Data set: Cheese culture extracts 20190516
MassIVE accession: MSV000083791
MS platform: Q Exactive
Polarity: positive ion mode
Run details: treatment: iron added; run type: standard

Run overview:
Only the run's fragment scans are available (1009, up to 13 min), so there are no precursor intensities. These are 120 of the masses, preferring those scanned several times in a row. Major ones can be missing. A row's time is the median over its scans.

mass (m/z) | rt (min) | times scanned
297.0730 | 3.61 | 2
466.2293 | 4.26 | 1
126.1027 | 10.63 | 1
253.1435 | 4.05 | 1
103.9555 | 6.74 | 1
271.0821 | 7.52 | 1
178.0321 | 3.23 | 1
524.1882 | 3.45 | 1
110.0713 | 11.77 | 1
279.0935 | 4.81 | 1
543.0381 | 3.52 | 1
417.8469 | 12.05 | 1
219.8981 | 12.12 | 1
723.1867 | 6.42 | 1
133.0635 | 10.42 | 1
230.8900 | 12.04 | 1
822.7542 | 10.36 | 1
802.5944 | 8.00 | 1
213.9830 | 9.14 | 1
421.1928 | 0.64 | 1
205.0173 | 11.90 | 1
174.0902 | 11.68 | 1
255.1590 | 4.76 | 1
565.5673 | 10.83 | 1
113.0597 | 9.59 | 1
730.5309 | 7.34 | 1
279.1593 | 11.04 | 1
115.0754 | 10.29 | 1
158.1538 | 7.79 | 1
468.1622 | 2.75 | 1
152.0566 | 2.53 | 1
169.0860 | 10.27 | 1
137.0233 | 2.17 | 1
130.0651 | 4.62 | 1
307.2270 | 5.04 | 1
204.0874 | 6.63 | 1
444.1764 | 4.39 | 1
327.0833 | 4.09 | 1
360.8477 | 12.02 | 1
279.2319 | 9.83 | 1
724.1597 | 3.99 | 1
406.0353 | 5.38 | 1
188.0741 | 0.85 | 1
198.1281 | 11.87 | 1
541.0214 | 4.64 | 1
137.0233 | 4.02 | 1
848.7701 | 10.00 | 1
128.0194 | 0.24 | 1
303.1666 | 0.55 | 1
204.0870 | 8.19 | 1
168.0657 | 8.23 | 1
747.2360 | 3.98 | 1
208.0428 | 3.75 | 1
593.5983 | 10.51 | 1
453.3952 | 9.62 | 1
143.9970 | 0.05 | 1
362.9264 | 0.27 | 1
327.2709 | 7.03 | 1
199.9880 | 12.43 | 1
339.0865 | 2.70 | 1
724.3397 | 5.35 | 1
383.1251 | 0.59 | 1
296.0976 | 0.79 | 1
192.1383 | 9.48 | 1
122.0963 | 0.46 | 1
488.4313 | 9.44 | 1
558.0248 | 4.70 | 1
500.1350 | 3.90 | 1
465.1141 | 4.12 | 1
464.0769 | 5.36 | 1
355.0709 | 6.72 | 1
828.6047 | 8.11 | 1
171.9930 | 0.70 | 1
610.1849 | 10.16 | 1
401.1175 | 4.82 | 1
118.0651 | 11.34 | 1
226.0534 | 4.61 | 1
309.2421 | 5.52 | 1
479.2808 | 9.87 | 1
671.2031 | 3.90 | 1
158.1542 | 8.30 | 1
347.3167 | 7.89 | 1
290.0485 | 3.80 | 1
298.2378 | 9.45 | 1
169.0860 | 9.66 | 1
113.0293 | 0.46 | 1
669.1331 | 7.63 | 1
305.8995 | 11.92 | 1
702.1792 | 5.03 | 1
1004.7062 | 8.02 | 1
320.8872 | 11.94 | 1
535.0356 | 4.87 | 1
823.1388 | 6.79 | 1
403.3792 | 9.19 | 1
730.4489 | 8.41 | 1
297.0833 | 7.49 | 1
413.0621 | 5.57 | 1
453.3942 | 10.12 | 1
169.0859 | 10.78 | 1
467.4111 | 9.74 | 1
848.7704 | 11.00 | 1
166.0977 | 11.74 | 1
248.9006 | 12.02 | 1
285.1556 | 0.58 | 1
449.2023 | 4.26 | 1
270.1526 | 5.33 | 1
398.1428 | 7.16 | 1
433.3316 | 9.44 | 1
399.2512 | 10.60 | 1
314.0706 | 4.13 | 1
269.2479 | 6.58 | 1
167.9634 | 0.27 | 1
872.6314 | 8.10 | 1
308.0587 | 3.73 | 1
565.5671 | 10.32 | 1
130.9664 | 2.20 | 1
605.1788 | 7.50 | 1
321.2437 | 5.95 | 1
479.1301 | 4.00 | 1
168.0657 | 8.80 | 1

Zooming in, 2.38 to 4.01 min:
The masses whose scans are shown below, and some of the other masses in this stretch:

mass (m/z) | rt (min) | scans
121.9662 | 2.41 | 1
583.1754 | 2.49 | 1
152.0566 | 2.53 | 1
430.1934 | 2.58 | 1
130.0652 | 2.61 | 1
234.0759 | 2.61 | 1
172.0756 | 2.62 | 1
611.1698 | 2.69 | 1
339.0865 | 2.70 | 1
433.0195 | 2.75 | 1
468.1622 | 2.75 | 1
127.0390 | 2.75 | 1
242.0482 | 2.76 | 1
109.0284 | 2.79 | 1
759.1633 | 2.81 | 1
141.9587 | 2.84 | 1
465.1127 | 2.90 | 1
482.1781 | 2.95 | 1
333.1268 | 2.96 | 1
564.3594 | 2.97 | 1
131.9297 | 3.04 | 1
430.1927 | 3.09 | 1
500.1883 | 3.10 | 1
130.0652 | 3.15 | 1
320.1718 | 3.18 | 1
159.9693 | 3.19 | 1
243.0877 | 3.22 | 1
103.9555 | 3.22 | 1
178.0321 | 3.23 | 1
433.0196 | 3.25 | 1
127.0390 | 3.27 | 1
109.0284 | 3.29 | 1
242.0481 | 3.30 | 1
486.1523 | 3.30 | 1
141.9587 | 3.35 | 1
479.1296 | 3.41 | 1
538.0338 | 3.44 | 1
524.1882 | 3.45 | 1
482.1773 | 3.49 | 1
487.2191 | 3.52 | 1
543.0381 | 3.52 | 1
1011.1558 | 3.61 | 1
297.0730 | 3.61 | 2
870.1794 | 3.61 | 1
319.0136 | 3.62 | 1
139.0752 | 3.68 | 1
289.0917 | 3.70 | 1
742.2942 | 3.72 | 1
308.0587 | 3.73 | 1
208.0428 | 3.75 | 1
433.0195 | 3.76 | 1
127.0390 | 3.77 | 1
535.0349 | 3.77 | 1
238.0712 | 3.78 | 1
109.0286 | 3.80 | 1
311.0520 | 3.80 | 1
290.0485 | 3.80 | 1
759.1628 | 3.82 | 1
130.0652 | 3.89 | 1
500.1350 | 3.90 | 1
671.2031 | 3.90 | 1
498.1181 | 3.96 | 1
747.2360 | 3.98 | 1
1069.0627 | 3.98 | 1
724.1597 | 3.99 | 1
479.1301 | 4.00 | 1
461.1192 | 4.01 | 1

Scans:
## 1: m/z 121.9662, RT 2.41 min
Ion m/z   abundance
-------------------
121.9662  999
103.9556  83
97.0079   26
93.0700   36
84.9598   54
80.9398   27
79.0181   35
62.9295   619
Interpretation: Precursor loses H2O to 103.9556. Formula: undetermined. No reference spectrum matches.

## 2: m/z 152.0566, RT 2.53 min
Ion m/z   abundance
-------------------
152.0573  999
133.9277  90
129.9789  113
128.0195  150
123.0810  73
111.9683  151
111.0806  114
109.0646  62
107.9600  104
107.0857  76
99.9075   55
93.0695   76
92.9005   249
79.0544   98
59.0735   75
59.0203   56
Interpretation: Low-mass fragments fit 79.0544 C6H7+. Formula: undetermined. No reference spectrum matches.

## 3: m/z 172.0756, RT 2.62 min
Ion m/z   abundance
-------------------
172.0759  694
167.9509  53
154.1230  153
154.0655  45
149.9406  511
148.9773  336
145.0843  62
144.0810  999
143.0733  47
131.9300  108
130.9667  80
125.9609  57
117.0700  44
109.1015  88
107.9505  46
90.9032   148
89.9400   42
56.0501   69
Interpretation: Best ion formula, uncertain: C11H10NO+.

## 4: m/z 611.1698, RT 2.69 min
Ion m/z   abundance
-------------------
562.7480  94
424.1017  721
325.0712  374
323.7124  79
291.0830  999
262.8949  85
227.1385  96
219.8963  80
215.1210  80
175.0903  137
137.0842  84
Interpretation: Formula candidates: C30H31N2O10S+, score 0.27. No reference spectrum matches.

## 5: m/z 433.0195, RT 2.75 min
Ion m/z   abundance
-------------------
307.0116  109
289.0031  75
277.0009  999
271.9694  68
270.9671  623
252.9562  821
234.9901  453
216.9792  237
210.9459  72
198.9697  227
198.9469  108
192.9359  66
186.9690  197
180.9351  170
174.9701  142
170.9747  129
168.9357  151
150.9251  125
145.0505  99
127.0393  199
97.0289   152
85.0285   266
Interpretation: Precursor loses C6H10O5 to 270.9671, C6H12O6 to 252.9562. Low-mass fragments fit 127.0393 C6H7O3+, 97.0289 C5H5O2+, 85.0285 C4H5O2+. Formula: undetermined. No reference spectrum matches.

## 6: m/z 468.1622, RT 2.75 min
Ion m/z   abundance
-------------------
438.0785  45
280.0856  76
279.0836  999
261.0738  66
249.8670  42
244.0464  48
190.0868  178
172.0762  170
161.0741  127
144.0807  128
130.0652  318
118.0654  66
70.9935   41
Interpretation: Low-mass fragments fit 144.0807 C10H10N+, 130.0652 C9H8N+, 118.0654 C8H8N+. Formula: undetermined. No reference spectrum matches.

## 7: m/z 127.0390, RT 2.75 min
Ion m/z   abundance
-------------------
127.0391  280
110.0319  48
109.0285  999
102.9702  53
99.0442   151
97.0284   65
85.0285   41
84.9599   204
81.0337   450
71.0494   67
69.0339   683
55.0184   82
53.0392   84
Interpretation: Ion formula C6H7O3+; adduct and structure open. Estimated probability 1.00.
Assigned peaks: m/z 53.0392 C4H5+ loss of C2H2O3; m/z 55.0184 C3H3O+ loss of C3H4O2; m/z 69.0339 C4H5O+ loss of C2H2O2; m/z 71.0494 C4H7O+ loss of C2O2; m/z 81.0337 C5H5O+ loss of CH2O2; m/z 85.0285 C4H5O2+ loss of C2H2O; m/z 97.0284 C5H5O2+ loss of CH2O; m/z 99.0442 C5H7O2+ loss of CO; m/z 109.0285 C6H5O2+ loss of H2O; m/z 127.0391 C6H7O3+ precursor

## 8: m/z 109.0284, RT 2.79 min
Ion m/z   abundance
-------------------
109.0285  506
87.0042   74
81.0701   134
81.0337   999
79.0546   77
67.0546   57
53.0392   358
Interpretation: Ion formula C6H5O2+; adduct and structure open. Estimated probability 1.00.
Possible structures (probability): 0.27 1,4-benzoquinone, O=C1C=CC(=O)C=C1 as [M+H]+; 0.10 5-Hydroxymethyl-2-furancarboxaldehyde, O=Cc1ccc(CO)o1 as [M+H-H2O]+; 0.06 1,2-Benzoquinone, O=C1C=CC=CC1=O as [M+H]+; 0.57 none of these
Assigned peaks: m/z 53.0392 C4H5+ loss of C2O2; m/z 81.0337 C5H5O+ loss of CO; m/z 109.0285 C6H5O2+ precursor

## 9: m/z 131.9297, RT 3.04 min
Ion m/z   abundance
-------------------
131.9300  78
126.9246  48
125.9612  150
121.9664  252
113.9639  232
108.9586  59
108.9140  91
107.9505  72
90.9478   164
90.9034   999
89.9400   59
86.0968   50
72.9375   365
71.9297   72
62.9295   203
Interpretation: Likely inorganic or metal-containing ion. Estimated probability 0.80.

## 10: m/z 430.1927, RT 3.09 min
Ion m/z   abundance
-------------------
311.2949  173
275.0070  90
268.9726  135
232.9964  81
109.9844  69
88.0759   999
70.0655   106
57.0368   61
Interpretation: Low-mass fragments fit 88.0759 C4H10NO+, 70.0655 C4H8N+. Formula candidates: C16H32NO12+, score 0.29. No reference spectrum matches.

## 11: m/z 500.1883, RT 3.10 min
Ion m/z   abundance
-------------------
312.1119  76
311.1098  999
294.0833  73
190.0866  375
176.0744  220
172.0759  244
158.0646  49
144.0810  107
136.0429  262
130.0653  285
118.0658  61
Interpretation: Low-mass fragments fit 144.0810 C10H10N+, 130.0653 C9H8N+, 118.0658 C8H8N+. Formula: undetermined. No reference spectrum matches.

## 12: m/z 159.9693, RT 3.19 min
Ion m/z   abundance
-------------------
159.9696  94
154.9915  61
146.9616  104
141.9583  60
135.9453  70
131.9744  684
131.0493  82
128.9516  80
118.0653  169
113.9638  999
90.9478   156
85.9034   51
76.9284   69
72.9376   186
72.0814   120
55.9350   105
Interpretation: Likely inorganic or metal-containing ion. Estimated probability 0.80.

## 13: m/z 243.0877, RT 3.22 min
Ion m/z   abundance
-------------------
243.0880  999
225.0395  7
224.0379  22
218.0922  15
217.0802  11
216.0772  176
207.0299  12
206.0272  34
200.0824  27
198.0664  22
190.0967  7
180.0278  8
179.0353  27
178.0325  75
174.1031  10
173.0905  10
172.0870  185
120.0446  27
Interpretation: Best ion formula, uncertain: C12H11N4O2+. This spectrum alone may not be enough to confirm it. Estimated probability 0.56.
Possible structures for C12H10N4O2 [M+H]+ (probability): 0.47 lumichrome, Cc1cc2nc3[nH]c(=O)[nH]c(=O)c3nc2cc1C; 0.53 none of these
Assigned peaks: m/z 120.0446 C7H6NO+; m/z 172.0870 C10H10N3+ loss of C2HNO2; m/z 198.0664 C11H8N3O+ loss of CH3NO; m/z 200.0824 C11H10N3O+ loss of HNCO; m/z 216.0772 C11H10N3O2+ loss of HCN; m/z 243.0880 C12H11N4O2+ precursor

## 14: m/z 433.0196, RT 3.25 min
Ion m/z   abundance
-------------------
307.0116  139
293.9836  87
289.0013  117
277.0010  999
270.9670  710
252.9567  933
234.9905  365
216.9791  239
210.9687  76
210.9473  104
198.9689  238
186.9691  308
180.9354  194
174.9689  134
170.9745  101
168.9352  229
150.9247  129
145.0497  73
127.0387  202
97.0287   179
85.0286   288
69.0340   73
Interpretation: Precursor loses C6H10O5 to 270.9670, C6H12O6 to 252.9567. Low-mass fragments fit 145.0497 C6H9O4+, 97.0287 C5H5O2+, 85.0286 C4H5O2+, 69.0340 C4H5O+. Formula: undetermined. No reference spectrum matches.

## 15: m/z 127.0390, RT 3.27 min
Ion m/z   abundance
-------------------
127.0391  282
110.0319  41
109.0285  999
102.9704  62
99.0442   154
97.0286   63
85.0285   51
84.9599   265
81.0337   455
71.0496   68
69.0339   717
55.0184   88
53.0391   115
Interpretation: Ion formula C6H7O3+; adduct and structure open. Estimated probability 1.00.
Assigned peaks: m/z 53.0391 C4H5+ loss of C2H2O3; m/z 55.0184 C3H3O+ loss of C3H4O2; m/z 69.0339 C4H5O+ loss of C2H2O2; m/z 71.0496 C4H7O+ loss of C2O2; m/z 81.0337 C5H5O+ loss of CH2O2; m/z 85.0285 C4H5O2+ loss of C2H2O; m/z 97.0286 C5H5O2+ loss of CH2O; m/z 99.0442 C5H7O2+ loss of CO; m/z 109.0285 C6H5O2+ loss of H2O; m/z 127.0391 C6H7O3+ precursor

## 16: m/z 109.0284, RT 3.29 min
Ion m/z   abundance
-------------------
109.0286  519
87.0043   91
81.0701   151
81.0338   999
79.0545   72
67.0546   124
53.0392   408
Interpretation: Ion formula C6H5O2+; adduct and structure open. Estimated probability 1.00.
Possible structures (probability): 0.27 1,4-benzoquinone, O=C1C=CC(=O)C=C1 as [M+H]+; 0.10 5-Hydroxymethyl-2-furancarboxaldehyde, O=Cc1ccc(CO)o1 as [M+H-H2O]+; 0.06 1,2-Benzoquinone, O=C1C=CC=CC1=O as [M+H]+; 0.57 none of these
Assigned peaks: m/z 53.0392 C4H5+ loss of C2O2; m/z 81.0338 C5H5O+ loss of CO; m/z 109.0286 C6H5O2+ precursor

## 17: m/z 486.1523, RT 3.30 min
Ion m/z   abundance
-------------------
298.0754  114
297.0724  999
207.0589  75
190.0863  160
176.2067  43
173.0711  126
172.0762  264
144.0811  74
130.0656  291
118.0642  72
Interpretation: Low-mass fragments fit 144.0811 C10H10N+, 130.0656 C9H8N+. Formula: undetermined. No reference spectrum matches.

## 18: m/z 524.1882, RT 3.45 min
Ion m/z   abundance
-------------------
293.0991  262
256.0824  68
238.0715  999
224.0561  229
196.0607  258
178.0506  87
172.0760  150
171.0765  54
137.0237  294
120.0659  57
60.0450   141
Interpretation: Low-mass fragments fit 171.0765 C7H11N2O3+, 120.0659 C4H10NO3+, 60.0450 C2H6NO+. Formula candidates: C23H30N3O11+, score 0.21; C20H32N5NaO8P+, score 0.13. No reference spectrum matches.

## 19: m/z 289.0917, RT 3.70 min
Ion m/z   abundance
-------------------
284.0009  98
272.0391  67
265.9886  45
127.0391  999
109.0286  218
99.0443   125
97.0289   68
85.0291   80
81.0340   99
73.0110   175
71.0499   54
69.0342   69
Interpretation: Ion formula C12H17O8+; adduct and structure open. Estimated probability 1.00.
Assigned peaks: m/z 69.0342 C4H5O+; m/z 71.0499 C4H7O+; m/z 81.0340 C5H5O+; m/z 85.0291 C4H5O2+; m/z 97.0289 C5H5O2+; m/z 99.0443 C5H7O2+; m/z 109.0286 C6H5O2+; m/z 127.0391 C6H7O3+

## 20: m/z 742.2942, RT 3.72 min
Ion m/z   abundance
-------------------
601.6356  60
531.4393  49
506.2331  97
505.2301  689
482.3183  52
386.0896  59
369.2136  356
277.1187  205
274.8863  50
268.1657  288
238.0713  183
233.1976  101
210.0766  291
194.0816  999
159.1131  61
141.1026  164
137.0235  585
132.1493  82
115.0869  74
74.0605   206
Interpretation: Tentatively CC(O)C(NC(=O)c1cccc(O)c1O)C(=O)NCCCN(CCCNC(=O)c1cccc(O)c1O)C(=O)C(NC(=O)c1cccc(O)c1O)C(C)O (C35H43N5O13, [M+H]+). Estimated probability 0.53.
Possible structures for C35H43N5O13 [M+H]+ (probability): 0.53 CC(O)C(NC(=O)c1cccc(O)c1O)C(=O)NCCCN(CCCNC(=O)c1cccc(O)c1O)C(=O)C(NC(=O)c1cccc(O)c1O)C(C)O; 0.47 none of these
Assigned peaks: m/z 74.0605 C3H8NO+; m/z 115.0869 C5H11N2O+; m/z 132.1493 C6H18N3+; m/z 137.0235 C7H5O3+; m/z 141.1026 C7H13N2O+; m/z 159.1131 C7H15N2O2+; m/z 194.0816 C10H12NO3+; m/z 210.0766 C10H12NO4+; m/z 233.1976 C10H25N4O2+; m/z 238.0713 C11H12NO5+; m/z 268.1657 C13H22N3O3+; m/z 277.1187 C14H17N2O4+; m/z 386.0896 C20H12N5O4+; m/z 482.3183 C32H40N3O+

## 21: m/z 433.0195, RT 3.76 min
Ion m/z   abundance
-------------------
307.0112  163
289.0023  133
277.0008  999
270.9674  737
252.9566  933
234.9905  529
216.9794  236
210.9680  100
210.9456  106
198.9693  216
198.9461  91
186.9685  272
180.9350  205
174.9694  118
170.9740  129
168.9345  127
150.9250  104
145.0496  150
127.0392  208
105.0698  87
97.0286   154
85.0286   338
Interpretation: Precursor loses C6H10O5 to 270.9674, C6H12O6 to 252.9566. Low-mass fragments fit 127.0392 C6H7O3+, 105.0698 C8H9+, 97.0286 C5H5O2+, 85.0286 C4H5O2+. Formula: undetermined. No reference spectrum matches.

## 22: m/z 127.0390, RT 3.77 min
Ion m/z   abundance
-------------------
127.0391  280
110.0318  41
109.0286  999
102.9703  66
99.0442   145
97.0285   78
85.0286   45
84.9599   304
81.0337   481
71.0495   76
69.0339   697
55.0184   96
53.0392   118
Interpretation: Ion formula C6H7O3+; adduct and structure open. Estimated probability 1.00.
Assigned peaks: m/z 53.0392 C4H5+ loss of C2H2O3; m/z 55.0184 C3H3O+ loss of C3H4O2; m/z 69.0339 C4H5O+ loss of C2H2O2; m/z 71.0495 C4H7O+ loss of C2O2; m/z 81.0337 C5H5O+ loss of CH2O2; m/z 85.0286 C4H5O2+ loss of C2H2O; m/z 97.0285 C5H5O2+ loss of CH2O; m/z 99.0442 C5H7O2+ loss of CO; m/z 109.0286 C6H5O2+ loss of H2O; m/z 127.0391 C6H7O3+ precursor

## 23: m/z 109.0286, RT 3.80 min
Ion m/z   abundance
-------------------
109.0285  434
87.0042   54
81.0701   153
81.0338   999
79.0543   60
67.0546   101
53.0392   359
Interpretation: Ion formula C6H5O2+; adduct and structure open. Estimated probability 1.00.
Possible structures (probability): 0.27 1,4-benzoquinone, O=C1C=CC(=O)C=C1 as [M+H]+; 0.10 5-Hydroxymethyl-2-furancarboxaldehyde, O=Cc1ccc(CO)o1 as [M+H-H2O]+; 0.06 1,2-Benzoquinone, O=C1C=CC=CC1=O as [M+H]+; 0.57 none of these
Assigned peaks: m/z 53.0392 C4H5+ loss of C2O2; m/z 81.0338 C5H5O+ loss of CO; m/z 109.0285 C6H5O2+ precursor

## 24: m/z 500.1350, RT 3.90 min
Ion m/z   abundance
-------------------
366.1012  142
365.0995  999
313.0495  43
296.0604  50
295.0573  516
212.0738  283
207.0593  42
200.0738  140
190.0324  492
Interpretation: Best ion formula, uncertain: C21H30N3O5S3+. Estimated probability 0.78.
Assigned peaks: m/z 190.0324 C10H8NOS+; m/z 200.0738 C9H14NO2S+; m/z 207.0593 C10H11N2OS+; m/z 212.0738 C10H14NO2S+; m/z 295.0573 C13H15N2O2S2+; m/z 313.0495 C13H17N2OS3+; m/z 365.0995 C17H21N2O3S2+

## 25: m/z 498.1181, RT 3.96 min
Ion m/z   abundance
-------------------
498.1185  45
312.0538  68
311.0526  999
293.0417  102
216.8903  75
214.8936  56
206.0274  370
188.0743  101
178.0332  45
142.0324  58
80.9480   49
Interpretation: Best ion formula, uncertain: C21H28N3O5S3+. Estimated probability 0.51.
Possible structures for C21H27N3O5S3 [M+H]+ (probability): 0.34 CC1(C(=O)O)CSC(C(C)(C)C(O)C2CSC(C3CSC(c4cc(O)ccc4O)=N3)N2)=N1; 0.66 none of these
Assigned peaks: m/z 142.0324 C6H8NOS+; m/z 178.0332 C9H8NOS+; m/z 188.0743 C8H14NO2S+; m/z 206.0274 C10H8NO2S+; m/z 293.0417 C13H13N2O2S2+; m/z 311.0526 C13H15N2O3S2+; m/z 498.1185 C21H28N3O5S3+ precursor

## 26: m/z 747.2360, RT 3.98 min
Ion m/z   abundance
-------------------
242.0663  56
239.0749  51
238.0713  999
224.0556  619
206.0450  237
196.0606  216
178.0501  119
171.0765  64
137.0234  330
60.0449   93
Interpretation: Low-mass fragments fit 171.0765 C7H11N2O3+, 60.0449 C2H6NO+. Formula: undetermined. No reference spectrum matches.

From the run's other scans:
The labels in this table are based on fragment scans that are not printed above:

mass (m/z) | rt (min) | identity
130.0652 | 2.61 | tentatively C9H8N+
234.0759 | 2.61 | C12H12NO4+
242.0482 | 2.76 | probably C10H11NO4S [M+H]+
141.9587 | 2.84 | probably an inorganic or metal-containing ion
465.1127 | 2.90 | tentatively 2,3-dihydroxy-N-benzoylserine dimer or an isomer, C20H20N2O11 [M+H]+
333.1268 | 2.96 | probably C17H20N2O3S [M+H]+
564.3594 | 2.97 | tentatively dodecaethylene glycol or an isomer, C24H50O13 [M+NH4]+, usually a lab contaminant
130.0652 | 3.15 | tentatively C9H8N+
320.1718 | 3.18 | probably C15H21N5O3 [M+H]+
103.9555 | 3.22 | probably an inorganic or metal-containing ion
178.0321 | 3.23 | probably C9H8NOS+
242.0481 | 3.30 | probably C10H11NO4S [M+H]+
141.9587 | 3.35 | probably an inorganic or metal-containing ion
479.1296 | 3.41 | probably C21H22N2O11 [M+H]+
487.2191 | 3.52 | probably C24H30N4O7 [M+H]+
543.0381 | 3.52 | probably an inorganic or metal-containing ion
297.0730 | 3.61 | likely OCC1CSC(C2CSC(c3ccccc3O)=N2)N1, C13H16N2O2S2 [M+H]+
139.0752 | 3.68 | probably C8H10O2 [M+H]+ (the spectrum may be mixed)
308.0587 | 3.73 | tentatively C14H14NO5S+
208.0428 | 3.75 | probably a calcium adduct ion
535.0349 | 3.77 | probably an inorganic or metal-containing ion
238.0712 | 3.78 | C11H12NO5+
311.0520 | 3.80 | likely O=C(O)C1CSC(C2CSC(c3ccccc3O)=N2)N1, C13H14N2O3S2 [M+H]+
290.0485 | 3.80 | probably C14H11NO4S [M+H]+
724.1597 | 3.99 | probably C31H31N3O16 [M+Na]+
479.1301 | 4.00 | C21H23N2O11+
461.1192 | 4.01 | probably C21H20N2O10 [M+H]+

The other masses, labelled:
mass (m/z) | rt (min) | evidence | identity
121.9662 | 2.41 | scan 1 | unlabelled
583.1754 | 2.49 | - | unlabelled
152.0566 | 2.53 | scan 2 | unlabelled
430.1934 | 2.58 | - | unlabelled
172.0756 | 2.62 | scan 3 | tentatively C11H10NO+
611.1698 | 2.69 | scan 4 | unlabelled
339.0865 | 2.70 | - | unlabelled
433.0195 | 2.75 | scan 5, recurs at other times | unlabelled (perhaps background, or a peak's tail)
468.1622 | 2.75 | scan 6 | unlabelled
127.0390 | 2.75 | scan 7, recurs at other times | C6H7O3+ (perhaps background, or a peak's tail)
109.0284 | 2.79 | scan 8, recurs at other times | C6H5O2+ (perhaps background, or a peak's tail)
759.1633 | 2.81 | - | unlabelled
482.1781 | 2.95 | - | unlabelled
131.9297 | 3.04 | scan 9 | probably an inorganic or metal-containing ion
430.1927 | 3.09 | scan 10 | unlabelled
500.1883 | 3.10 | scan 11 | unlabelled
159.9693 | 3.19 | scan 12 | probably an inorganic or metal-containing ion
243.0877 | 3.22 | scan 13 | tentatively C12H11N4O2+
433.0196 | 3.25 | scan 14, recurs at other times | unlabelled (perhaps background, or a peak's tail)
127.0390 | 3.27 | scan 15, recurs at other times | C6H7O3+ (perhaps background, or a peak's tail)
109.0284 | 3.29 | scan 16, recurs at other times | C6H5O2+ (perhaps background, or a peak's tail)
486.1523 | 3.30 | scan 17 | unlabelled
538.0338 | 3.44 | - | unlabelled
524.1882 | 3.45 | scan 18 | unlabelled
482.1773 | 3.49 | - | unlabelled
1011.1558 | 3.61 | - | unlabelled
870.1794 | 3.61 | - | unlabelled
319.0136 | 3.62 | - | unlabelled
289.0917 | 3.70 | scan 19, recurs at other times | C12H17O8+ (perhaps background, or a peak's tail)
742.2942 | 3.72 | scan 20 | tentatively CC(O)C(NC(=O)c1cccc(O)c1O)C(=O)NCCCN(CCCNC(=O)c1cccc(O)c1O)C(=O)C(NC(=O)c1cccc(O)c1O)C(C)O, C35H43N5O13 [M+H]+
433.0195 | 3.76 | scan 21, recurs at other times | unlabelled (perhaps background, or a peak's tail)
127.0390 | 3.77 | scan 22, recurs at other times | C6H7O3+ (perhaps background, or a peak's tail)
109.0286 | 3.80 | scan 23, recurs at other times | C6H5O2+ (perhaps background, or a peak's tail)
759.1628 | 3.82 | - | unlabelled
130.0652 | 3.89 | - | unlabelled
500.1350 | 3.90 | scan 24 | tentatively C21H30N3O5S3+
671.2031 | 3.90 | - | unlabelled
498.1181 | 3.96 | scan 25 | tentatively C21H28N3O5S3+
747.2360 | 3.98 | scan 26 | unlabelled
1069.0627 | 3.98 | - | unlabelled